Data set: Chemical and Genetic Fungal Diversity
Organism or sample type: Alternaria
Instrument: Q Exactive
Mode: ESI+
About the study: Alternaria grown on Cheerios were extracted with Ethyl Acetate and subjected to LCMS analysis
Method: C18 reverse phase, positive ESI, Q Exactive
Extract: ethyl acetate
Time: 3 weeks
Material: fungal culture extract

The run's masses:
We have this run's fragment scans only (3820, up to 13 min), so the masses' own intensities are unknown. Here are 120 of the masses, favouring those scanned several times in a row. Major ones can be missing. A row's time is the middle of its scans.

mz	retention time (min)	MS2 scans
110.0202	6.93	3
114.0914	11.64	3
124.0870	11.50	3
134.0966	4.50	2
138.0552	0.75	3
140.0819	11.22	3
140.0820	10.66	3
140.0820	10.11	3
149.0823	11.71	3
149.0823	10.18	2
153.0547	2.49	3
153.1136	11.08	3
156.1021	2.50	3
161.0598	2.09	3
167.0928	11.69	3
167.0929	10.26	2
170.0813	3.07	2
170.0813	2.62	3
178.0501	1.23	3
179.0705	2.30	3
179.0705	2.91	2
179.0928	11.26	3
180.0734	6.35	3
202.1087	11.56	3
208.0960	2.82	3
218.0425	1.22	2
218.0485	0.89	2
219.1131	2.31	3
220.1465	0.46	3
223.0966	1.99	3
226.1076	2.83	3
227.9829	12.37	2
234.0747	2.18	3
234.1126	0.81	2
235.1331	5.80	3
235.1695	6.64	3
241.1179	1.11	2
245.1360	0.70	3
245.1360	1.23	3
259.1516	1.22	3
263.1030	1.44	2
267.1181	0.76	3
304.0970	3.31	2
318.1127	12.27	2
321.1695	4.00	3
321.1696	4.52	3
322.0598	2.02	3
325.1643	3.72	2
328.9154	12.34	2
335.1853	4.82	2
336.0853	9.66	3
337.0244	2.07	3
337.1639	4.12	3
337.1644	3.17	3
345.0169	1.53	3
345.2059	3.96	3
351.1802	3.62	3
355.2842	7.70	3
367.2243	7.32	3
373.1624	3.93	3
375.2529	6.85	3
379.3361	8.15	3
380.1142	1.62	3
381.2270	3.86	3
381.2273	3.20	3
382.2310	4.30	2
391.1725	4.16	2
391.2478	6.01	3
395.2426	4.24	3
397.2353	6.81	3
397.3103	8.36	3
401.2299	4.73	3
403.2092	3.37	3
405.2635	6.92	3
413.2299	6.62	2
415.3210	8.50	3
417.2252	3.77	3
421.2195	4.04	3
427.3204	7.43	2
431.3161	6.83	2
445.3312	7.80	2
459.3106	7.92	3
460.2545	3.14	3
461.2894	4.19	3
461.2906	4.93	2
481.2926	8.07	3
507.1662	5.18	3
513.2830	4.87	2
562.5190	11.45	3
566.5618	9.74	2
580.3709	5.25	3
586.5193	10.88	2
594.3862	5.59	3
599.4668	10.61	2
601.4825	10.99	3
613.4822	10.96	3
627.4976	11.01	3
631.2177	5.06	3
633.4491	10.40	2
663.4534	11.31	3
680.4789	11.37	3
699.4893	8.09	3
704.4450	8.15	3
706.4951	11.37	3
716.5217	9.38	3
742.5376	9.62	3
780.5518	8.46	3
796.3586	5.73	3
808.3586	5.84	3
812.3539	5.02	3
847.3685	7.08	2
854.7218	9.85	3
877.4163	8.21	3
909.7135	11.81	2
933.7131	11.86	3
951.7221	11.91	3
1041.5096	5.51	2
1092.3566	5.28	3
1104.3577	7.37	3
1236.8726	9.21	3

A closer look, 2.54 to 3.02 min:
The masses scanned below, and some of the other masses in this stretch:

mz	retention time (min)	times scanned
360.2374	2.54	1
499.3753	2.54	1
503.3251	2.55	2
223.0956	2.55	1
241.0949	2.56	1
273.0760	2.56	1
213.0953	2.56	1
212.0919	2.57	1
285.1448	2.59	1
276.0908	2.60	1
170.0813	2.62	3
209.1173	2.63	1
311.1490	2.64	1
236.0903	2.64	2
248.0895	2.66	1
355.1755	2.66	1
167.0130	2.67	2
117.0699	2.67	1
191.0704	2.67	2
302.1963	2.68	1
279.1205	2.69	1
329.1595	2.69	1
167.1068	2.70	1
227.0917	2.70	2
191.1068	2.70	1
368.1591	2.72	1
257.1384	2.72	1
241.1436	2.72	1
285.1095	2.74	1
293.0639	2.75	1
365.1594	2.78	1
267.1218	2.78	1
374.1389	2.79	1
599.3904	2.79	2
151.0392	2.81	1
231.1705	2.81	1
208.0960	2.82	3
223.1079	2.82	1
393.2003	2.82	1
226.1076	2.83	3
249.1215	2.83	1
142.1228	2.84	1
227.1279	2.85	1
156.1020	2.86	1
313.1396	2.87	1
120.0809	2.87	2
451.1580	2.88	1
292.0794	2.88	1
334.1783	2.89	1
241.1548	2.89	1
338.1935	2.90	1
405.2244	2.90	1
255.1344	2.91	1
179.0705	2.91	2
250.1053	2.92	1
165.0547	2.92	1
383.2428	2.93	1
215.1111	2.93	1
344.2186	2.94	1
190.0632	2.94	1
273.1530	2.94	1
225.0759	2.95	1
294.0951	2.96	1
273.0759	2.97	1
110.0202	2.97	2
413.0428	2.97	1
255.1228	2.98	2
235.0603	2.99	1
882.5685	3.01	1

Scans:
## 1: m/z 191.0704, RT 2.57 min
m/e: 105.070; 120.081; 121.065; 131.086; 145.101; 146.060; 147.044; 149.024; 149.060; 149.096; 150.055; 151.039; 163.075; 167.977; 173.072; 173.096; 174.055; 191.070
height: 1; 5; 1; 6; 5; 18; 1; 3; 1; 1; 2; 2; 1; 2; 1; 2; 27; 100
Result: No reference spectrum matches. No formula scored well. Losses from the precursor: C3H6 to 149.024. By mass alone: 131.086 C10H11+.

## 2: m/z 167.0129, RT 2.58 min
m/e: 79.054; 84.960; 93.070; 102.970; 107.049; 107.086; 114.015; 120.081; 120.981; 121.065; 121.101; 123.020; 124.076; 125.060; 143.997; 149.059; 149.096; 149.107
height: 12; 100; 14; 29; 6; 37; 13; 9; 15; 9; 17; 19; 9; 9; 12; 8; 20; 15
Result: Likely inorganic or metal-containing ion. This scan alone may not settle the call. (p = 0.78)

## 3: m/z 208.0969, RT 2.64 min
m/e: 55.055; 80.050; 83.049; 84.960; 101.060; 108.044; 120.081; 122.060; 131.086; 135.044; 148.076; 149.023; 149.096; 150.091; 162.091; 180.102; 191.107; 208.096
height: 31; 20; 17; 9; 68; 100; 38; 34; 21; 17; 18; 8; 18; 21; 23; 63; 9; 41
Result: The ion is C11H14NO3+. (p = 0.99).
Annotated peaks:
55.055: C4H7+
80.050: C5H6N+
83.049: C5H7O+
101.060: C5H9O2+
108.044: C6H6NO+
120.081: C8H10N+
122.060: C7H8NO+
131.086: C10H11+
135.044: C8H7O2+
148.076: C9H10NO+
149.023: C8H5O3+
149.096: C10H13O+
150.091: C9H12NO+
162.091: C10H12NO+
180.102: C10H14NO2+
208.096: precursor

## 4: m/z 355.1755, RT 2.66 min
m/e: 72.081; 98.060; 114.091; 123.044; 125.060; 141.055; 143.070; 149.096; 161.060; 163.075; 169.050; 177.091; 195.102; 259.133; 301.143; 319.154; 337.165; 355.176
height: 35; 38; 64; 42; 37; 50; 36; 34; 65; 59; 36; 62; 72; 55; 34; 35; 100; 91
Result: Ion formula probably C18H27O7+. (p = 0.76).
Annotated peaks:
123.044: C7H7O2+
125.060: C7H9O2+
141.055: C7H9O3+
143.070: C7H11O3+
149.096: C10H13O+
161.060: C10H9O2+
163.075: C10H11O2+
169.050: C8H9O4+
177.091: C11H13O2+
195.102: C11H15O3+
259.133: C16H19O3+
301.143: C18H21O4+
319.154: C18H23O5+
337.165: C18H25O6+
355.176: precursor

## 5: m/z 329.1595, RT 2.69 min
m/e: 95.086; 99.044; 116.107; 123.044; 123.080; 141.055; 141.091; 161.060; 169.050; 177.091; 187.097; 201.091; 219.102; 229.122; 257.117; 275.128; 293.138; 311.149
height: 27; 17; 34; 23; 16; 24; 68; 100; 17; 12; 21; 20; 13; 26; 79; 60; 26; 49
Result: Likely formula C16H24O7 ([M+H]+, ion C16H25O7+). (p = 0.95).
Annotated peaks:
95.086: C7H11+
99.044: C5H7O2+
123.044: C7H7O2+
123.080: C8H11O+
141.055: C7H9O3+
141.091: C8H13O2+
161.060: C10H9O2+
169.050: C8H9O4+
177.091: C11H13O2+
187.097: C9H15O4+
201.091: C13H13O2+
219.102: C13H15O3+
229.122: C15H17O2+
257.117: C16H17O3+
275.128: C16H19O4+
293.138: C16H21O5+
311.149: C16H23O6+

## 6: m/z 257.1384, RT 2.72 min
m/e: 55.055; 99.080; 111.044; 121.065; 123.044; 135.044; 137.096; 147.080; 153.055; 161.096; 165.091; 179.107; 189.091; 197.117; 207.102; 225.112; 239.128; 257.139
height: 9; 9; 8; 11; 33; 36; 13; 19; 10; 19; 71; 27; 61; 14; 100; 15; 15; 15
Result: The ion is C13H21O5+. (p = 1.00).
Annotated peaks:
55.055: C4H7+
99.080: C6H11O+
111.044: C6H7O2+
121.065: C8H9O+
123.044: C7H7O2+
135.044: C8H7O2+
137.096: C9H13O+
147.080: C10H11O+
153.055: C8H9O3+
161.096: C11H13O+
165.091: C10H13O2+
179.107: C11H15O2+
189.091: C12H13O2+
197.117: C11H17O3+
207.102: C12H15O3+
225.112: C12H17O4+
239.128: C13H19O4+
257.139: precursor

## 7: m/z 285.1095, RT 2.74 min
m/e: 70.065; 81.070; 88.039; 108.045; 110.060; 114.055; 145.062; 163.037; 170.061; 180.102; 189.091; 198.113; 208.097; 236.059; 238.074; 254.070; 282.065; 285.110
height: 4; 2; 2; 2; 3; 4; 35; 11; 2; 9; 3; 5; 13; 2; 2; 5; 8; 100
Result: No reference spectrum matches. No formula scored well. By mass alone: 114.055 C5H8NO2+, 110.060 C6H8NO+, 108.045 C6H6NO+, 88.039 C3H6NO2+, 81.070 C6H9+, 70.065 C4H8N+.

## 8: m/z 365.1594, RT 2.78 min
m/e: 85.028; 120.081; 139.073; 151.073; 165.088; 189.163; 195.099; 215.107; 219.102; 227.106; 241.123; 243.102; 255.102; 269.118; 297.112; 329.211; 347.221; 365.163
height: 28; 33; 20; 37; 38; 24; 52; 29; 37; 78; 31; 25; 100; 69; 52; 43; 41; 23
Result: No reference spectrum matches. No formula scored well. Losses from the precursor: C6H10O4 to 219.102. By mass alone: 120.081 C8H10N+, 85.028 C4H5O2+.

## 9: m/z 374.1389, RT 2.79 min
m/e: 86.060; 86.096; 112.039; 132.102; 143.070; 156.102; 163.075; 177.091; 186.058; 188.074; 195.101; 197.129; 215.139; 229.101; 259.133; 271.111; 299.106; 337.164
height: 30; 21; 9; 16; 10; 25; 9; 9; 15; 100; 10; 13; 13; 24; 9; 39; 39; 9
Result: Likely formula C15H23N3O6S ([M+H]+, ion C15H24N3O6S+). (p = 0.80).
Annotated peaks:
86.060: C4H8NO+
86.096: C5H12N+
112.039: C5H6NO2+
132.102: C6H14NO2+
143.070: C7H11O3+
156.102: C8H14NO2+
163.075: C10H11O2+
177.091: C11H13O2+
186.058: C8H12NO2S+
188.074: C8H14NO2S+
195.101: C11H15O3+
197.129: C10H17N2O2+
215.139: C10H19N2O3+
229.101: C10H17N2O2S+
271.111: C12H19N2O3S+
299.106: C13H19N2O4S+

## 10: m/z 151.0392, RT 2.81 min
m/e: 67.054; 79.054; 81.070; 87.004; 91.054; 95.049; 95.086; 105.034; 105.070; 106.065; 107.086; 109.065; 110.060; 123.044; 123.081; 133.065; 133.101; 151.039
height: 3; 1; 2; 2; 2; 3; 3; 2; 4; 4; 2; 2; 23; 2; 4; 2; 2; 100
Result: The ion is C8H7O3+. Another ion of the same compound would help confirm this.

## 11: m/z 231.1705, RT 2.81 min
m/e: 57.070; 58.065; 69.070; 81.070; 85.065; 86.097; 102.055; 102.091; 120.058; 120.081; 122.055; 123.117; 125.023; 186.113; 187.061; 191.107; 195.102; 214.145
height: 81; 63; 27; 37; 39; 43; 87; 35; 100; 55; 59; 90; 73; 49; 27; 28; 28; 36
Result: Likely formula C11H19NO3 ([M+NH4]+, ion C11H23N2O3+). (p = 0.74).
Annotated peaks:
57.070: C4H9+
58.065: C3H8N+
69.070: C5H9+
81.070: C6H9+
85.065: C5H9O+
86.097: C5H12N+
102.055: C4H8NO2+
102.091: C5H12NO+
120.058: C8H8O+•
120.081: C8H10N+
123.117: C9H15+
125.023: C6H5O3+
186.113: C9H16NO3+
214.145: C11H20NO3+

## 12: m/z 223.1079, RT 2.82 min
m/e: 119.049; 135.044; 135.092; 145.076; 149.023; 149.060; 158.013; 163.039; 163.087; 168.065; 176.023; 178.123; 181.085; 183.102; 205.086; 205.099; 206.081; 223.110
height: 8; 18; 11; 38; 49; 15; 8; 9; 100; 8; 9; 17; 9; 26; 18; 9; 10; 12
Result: Likely formula C11H14N2O3 ([M+H]+, ion C11H15N2O3+). (p = 0.73).
Annotated peaks:
119.049: C8H7O+
135.044: C8H7O2+
135.092: C8H11N2+
145.076: C9H9N2+
149.023: C8H5O3+
149.060: C9H9O2+
163.039: C9H7O3+
163.087: C9H11N2O+
168.065: C8H10NO3+
183.102: C10H15O3+
206.081: C11H12NO3+
223.110: precursor

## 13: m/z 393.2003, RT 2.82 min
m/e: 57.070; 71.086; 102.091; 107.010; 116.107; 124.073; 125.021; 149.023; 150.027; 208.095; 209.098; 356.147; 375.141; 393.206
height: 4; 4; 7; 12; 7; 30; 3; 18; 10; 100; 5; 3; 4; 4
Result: Ion formula probably C18H30N2NaO6+. (p = 0.88).
Annotated peaks:
102.091: C5H12NO+
107.010: C4H4NaO2+
116.107: C6H14NO+
124.073: C5H11NNaO+
149.023: C8H5O3+
208.095: C9H15NNaO3+

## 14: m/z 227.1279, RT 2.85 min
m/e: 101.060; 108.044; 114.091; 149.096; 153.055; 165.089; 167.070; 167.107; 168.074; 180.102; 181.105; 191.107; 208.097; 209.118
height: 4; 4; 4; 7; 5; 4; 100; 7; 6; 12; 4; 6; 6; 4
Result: Likely formula C12H18O4 ([M+H]+, ion C12H19O4+). (p = 0.84).
Annotated peaks:
149.096: C10H13O+
153.055: C8H9O3+
167.070: C9H11O3+
167.107: C10H15O2+
191.107: C12H15O2+

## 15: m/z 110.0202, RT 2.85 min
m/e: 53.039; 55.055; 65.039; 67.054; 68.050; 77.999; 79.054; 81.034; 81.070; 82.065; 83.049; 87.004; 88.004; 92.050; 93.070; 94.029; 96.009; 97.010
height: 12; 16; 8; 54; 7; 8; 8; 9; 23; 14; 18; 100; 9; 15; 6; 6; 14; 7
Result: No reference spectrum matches. No formula scored well. By mass alone: 65.039 C5H5+.

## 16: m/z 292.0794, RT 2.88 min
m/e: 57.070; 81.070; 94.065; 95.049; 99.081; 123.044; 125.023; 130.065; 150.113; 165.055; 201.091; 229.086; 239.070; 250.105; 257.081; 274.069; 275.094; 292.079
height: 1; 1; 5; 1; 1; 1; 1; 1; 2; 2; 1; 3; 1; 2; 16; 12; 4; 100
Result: Ion formula probably C12H15NNaO6+. Another ion of the same compound would help confirm this.

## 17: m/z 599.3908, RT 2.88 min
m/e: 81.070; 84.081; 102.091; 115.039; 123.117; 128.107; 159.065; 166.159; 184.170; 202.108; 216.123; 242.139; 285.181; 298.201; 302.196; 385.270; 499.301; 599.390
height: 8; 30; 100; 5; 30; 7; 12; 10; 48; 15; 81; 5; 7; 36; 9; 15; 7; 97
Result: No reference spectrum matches. Candidate ion formulas, none certain: C31H55N2O9+ 0.57. Under C31H55N2O9+: fragment formulas: 499.301 C25H43N2O8+, 385.270 C20H37N2O5+, 302.196 C15H28NO5+, 298.201 C16H28NO4+, 285.181 C14H25N2O4+, 242.139 C12H20NO4+, 216.123 C10H18NO4+, 202.108 C9H16NO4+, 184.170 C11H22NO+, 166.159 C11H20N+, 159.065 C7H11O4+, 128.107 C7H14NO+, 123.117 C9H15+, 115.039 C5H7O3+, 102.091 C5H12NO+, 84.081 C5H10N+, 81.070 C6H9+.

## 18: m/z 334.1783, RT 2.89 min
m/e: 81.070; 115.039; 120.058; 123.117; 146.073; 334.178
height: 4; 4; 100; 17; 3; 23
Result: Likely formula C16H28ClNO4 ([M+H]+, ion C16H29ClNO4+). (p = 0.77).
Candidates for C16H28ClNO4 [M+H]+, with the chance of each:
CC1(C)CC(OC(=O)CCCC(=O)O)CC(C)(C)N1CCCl (in silico) (0.14)
not listed (0.86)
Annotated peaks:
120.058: C5H11ClN+
123.117: C9H15+
334.178: precursor

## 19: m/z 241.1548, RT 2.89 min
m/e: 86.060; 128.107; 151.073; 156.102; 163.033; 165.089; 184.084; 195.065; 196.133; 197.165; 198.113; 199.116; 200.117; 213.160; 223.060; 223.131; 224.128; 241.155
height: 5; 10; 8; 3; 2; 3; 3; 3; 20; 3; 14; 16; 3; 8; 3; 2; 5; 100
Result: Likely formula C12H20N2O3 ([M+H]+, ion C12H21N2O3+). (p = 0.96).
Annotated peaks:
86.060: C4H8NO+
128.107: C7H14NO+
156.102: C8H14NO2+
184.084: C8H12N2O3+•
196.133: C11H18NO2+
197.165: C11H21N2O+
198.113: C10H16NO3+
213.160: C11H21N2O2+
224.128: C12H18NO3+
241.155: precursor

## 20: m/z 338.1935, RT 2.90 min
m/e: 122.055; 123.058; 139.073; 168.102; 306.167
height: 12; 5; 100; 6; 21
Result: Ion formula probably C16H29NNaO5+. (p = 0.51).
Annotated peaks:
139.073: C6H12NaO2+
168.102: C9H14NO2+
306.167: C15H25NNaO4+

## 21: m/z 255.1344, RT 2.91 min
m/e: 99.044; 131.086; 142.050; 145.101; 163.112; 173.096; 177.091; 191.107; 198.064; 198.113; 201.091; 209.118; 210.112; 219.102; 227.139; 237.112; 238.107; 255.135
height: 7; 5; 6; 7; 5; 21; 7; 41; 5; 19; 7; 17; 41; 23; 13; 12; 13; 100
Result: Likely formula C12H18N2O4 ([M+H]+, ion C12H19N2O4+). (p = 0.86).
Annotated peaks:
99.044: C5H7O2+
131.086: C10H11+
142.050: C6H8NO3+
145.101: C11H13+
163.112: C11H15O+
177.091: C11H13O2+
198.064: C8H10N2O4+•
198.113: C10H16NO3+
210.112: C11H16NO3+
227.139: C11H19N2O3+
238.107: C12H16NO4+
255.135: precursor

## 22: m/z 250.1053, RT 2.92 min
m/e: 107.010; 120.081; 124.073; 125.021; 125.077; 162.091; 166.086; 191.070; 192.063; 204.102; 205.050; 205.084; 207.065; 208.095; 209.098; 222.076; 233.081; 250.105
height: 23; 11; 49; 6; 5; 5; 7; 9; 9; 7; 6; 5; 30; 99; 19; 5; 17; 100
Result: Likely formula C11H17NO4 ([M+Na]+, ion C11H17NNaO4+). (p = 0.80).
Annotated peaks:
107.010: C4H4NaO2+
120.081: C8H10N+
124.073: C5H11NNaO+
125.021: C4H6NaO3+
162.091: C10H12NO+
166.086: C9H12NO2+
191.070: C11H11O3+
192.063: C8H11NNaO3+
205.084: C10H14NaO3+
208.095: C9H15NNaO3+
250.105: precursor

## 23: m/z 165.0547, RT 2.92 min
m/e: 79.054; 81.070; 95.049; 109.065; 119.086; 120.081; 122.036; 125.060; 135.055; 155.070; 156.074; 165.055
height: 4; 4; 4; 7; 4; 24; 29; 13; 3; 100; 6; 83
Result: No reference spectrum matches. No formula scored well. By mass alone: 125.060 C7H9O2+, 109.065 C7H9O+.

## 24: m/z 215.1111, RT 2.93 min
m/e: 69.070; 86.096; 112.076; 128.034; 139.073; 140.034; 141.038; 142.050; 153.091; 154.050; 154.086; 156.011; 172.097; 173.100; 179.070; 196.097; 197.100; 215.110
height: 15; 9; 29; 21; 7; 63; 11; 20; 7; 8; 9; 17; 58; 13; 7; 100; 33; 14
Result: Likely formula C10H15NO4 ([M+H]+, ion C10H16NO4+). The selected precursor is its M+1 isotope peak. (p = 0.87)

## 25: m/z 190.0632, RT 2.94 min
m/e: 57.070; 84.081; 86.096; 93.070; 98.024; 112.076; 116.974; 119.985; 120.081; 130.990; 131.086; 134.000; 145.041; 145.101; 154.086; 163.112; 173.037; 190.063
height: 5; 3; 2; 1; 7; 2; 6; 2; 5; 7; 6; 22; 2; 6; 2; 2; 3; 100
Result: Likely formula C8H12ClNO2 ([M+H]+, ion C8H13ClNO2+). (p = 0.85).
Annotated peaks:
57.070: C4H9+
84.081: C5H10N+
86.096: C5H12N+
93.070: C7H9+
98.024: C4H4NO2+
112.076: C6H10NO+
116.974: C4H2ClO2+
119.985: C3H3ClNO2+
120.081: C8H10N+
130.990: C5H4ClO2+
134.000: C4H5ClNO2+
145.041: C7H10ClO+
154.086: C8H12NO2+
173.037: C8H10ClO2+
190.063: precursor

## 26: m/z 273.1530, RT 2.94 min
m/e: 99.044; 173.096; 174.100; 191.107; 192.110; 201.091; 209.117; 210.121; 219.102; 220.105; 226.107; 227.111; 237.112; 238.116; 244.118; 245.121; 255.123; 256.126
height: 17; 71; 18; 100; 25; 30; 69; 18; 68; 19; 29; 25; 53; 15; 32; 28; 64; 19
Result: Ion formula probably C13H22NO5+. The selected precursor is its M+1 isotope peak. (p = 0.57)

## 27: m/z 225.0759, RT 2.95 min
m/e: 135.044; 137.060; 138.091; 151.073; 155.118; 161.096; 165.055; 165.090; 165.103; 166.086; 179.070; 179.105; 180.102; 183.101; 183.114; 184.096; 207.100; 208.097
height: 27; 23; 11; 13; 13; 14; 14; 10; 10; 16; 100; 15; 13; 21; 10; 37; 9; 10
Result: Likely formula C11H12O5 ([M+H]+, ion C11H13O5+).

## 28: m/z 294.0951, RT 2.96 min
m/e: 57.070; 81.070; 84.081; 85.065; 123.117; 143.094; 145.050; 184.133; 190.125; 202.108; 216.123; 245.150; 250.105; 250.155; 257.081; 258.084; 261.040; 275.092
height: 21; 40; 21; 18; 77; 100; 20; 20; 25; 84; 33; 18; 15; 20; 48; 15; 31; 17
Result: Likely formula C12H17NO6 ([M+Na]+, ion C12H17NNaO6+). Another ion of the same compound would help confirm this. (p = 0.84).
Annotated peaks:
57.070: C4H9+
81.070: C6H9+
84.081: C5H10N+
85.065: C5H9O+
123.117: C9H15+
145.050: C6H9O4+
202.108: C9H16NO4+
250.105: C11H17NNaO4+

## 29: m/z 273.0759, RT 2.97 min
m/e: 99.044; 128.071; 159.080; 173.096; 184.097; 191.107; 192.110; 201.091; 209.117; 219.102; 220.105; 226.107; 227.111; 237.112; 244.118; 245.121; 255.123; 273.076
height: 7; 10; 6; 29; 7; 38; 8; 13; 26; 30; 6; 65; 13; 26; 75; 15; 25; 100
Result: Ion formula probably C15H13O5+. Some main peaks are unassigned, so the spectrum may be mixed.

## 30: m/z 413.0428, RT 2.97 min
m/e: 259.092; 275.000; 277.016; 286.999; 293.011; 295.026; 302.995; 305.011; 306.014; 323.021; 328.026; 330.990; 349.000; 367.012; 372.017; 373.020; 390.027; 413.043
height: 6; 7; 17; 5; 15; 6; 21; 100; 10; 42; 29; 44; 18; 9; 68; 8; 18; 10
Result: Likely iron adduct ion: FeC18H17N2O6+. (p = 0.66)

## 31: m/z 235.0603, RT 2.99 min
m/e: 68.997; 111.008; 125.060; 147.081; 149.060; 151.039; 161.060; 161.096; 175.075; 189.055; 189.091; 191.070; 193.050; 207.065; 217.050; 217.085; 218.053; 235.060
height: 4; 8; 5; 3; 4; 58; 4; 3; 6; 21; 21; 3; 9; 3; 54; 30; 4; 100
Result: Likely formula C12H10O5 ([M+H]+, ion C12H11O5+). (p = 0.85).
Candidates for C12H10O5 [M+H]+, with the chance of each:
6-(2,4-dihydroxy-6-methylphenyl)-4-hydroxypyran-2-one, Cc1cc(O)cc(O)c1-c1cc(O)cc(=O)o1 (0.37)
3-acetyl-4,7-dihydroxy-5-methylchromen-2-one, CC(=O)c1c(O)c2c(C)cc(O)cc2oc1=O (0.12)
6-[(3,5-dihydroxyphenyl)methyl]-4-hydroxypyran-2-one, O=c1cc(O)cc(Cc2cc(O)cc(O)c2)o1 (0.03)
not listed (0.48)
Annotated peaks:
68.997: C3HO2+
111.008: C5H3O3+
147.081: C10H11O+
149.060: C9H9O2+
151.039: C8H7O3+
161.060: C10H9O2+
189.055: C11H9O3+
191.070: C11H11O3+
193.050: C10H9O4+
207.065: C11H11O4+
217.050: C12H9O4+
235.060: precursor

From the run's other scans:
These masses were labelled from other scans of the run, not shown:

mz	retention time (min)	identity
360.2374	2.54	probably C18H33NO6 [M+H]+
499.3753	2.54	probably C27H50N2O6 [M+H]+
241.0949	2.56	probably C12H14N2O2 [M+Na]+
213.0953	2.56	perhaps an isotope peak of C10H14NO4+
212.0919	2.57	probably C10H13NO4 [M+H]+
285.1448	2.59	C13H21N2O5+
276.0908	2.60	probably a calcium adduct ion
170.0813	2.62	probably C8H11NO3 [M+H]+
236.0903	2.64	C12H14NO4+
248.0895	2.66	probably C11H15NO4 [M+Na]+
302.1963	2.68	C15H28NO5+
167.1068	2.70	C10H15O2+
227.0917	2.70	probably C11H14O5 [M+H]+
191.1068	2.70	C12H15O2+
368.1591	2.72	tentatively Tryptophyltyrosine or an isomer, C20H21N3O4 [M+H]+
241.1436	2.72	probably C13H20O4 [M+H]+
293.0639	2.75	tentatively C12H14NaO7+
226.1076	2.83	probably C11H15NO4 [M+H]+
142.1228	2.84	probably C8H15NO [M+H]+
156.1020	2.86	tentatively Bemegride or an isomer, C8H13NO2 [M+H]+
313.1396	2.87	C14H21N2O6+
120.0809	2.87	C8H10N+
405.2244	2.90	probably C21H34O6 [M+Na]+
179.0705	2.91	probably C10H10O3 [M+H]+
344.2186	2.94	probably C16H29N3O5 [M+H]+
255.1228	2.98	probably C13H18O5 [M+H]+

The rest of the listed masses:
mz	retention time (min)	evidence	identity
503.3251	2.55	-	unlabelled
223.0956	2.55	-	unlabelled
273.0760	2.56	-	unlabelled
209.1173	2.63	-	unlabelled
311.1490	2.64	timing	probably [M+H-H2O]+ of the molecule that gives 329.1595 (C16H24O7)
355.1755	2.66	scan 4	tentatively C18H27O7+
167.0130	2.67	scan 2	probably an inorganic or metal-containing ion
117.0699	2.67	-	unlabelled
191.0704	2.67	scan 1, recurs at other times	unlabelled (perhaps background, or a peak's tail)
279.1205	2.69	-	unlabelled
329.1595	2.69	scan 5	probably C16H24O7 [M+H]+
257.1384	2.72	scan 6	C13H21O5+
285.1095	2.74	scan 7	unlabelled
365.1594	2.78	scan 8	unlabelled
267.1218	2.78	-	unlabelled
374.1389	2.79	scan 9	probably C15H23N3O6S [M+H]+
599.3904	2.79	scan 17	unlabelled
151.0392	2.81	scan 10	probably C8H7O3+
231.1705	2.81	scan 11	probably C11H19NO3 [M+NH4]+
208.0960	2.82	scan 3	C11H14NO3+
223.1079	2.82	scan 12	probably C11H14N2O3 [M+H]+
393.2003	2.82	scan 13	tentatively C18H30N2NaO6+
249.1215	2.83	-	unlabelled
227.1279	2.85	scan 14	probably C12H18O4 [M+H]+
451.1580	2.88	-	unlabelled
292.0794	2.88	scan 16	tentatively C12H15NNaO6+
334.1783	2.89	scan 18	probably C16H28ClNO4 [M+H]+
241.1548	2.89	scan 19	probably C12H20N2O3 [M+H]+
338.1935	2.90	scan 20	tentatively C16H29NNaO5+
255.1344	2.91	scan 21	probably C12H18N2O4 [M+H]+
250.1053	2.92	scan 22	probably C11H17NO4 [M+Na]+
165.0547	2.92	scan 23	unlabelled
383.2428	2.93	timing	probably [M+H]+ of the molecule that gives 405.2244 (C21H34O6)
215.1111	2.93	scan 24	perhaps an isotope peak of C10H16NO4+
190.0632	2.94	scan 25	probably C8H12ClNO2 [M+H]+
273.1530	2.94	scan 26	perhaps an isotope peak of C13H22NO5+
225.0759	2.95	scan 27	probably C11H12O5 [M+H]+
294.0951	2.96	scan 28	probably C12H17NO6 [M+Na]+
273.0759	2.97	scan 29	tentatively C15H13O5+ (the spectrum may be mixed)
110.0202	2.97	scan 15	unlabelled
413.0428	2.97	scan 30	probably an iron adduct ion
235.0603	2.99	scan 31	probably C12H10O5 [M+H]+
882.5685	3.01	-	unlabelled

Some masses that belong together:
- At 2.69 min, 2 masses probably come from one molecule, C16H24O7: 329.1595 [M+H]+ and 311.1490 [M+H-H2O]+.
- At 2.90 min, 2 masses probably come from one molecule, C21H34O6: 405.2244 [M+Na]+ and 383.2428 [M+H]+.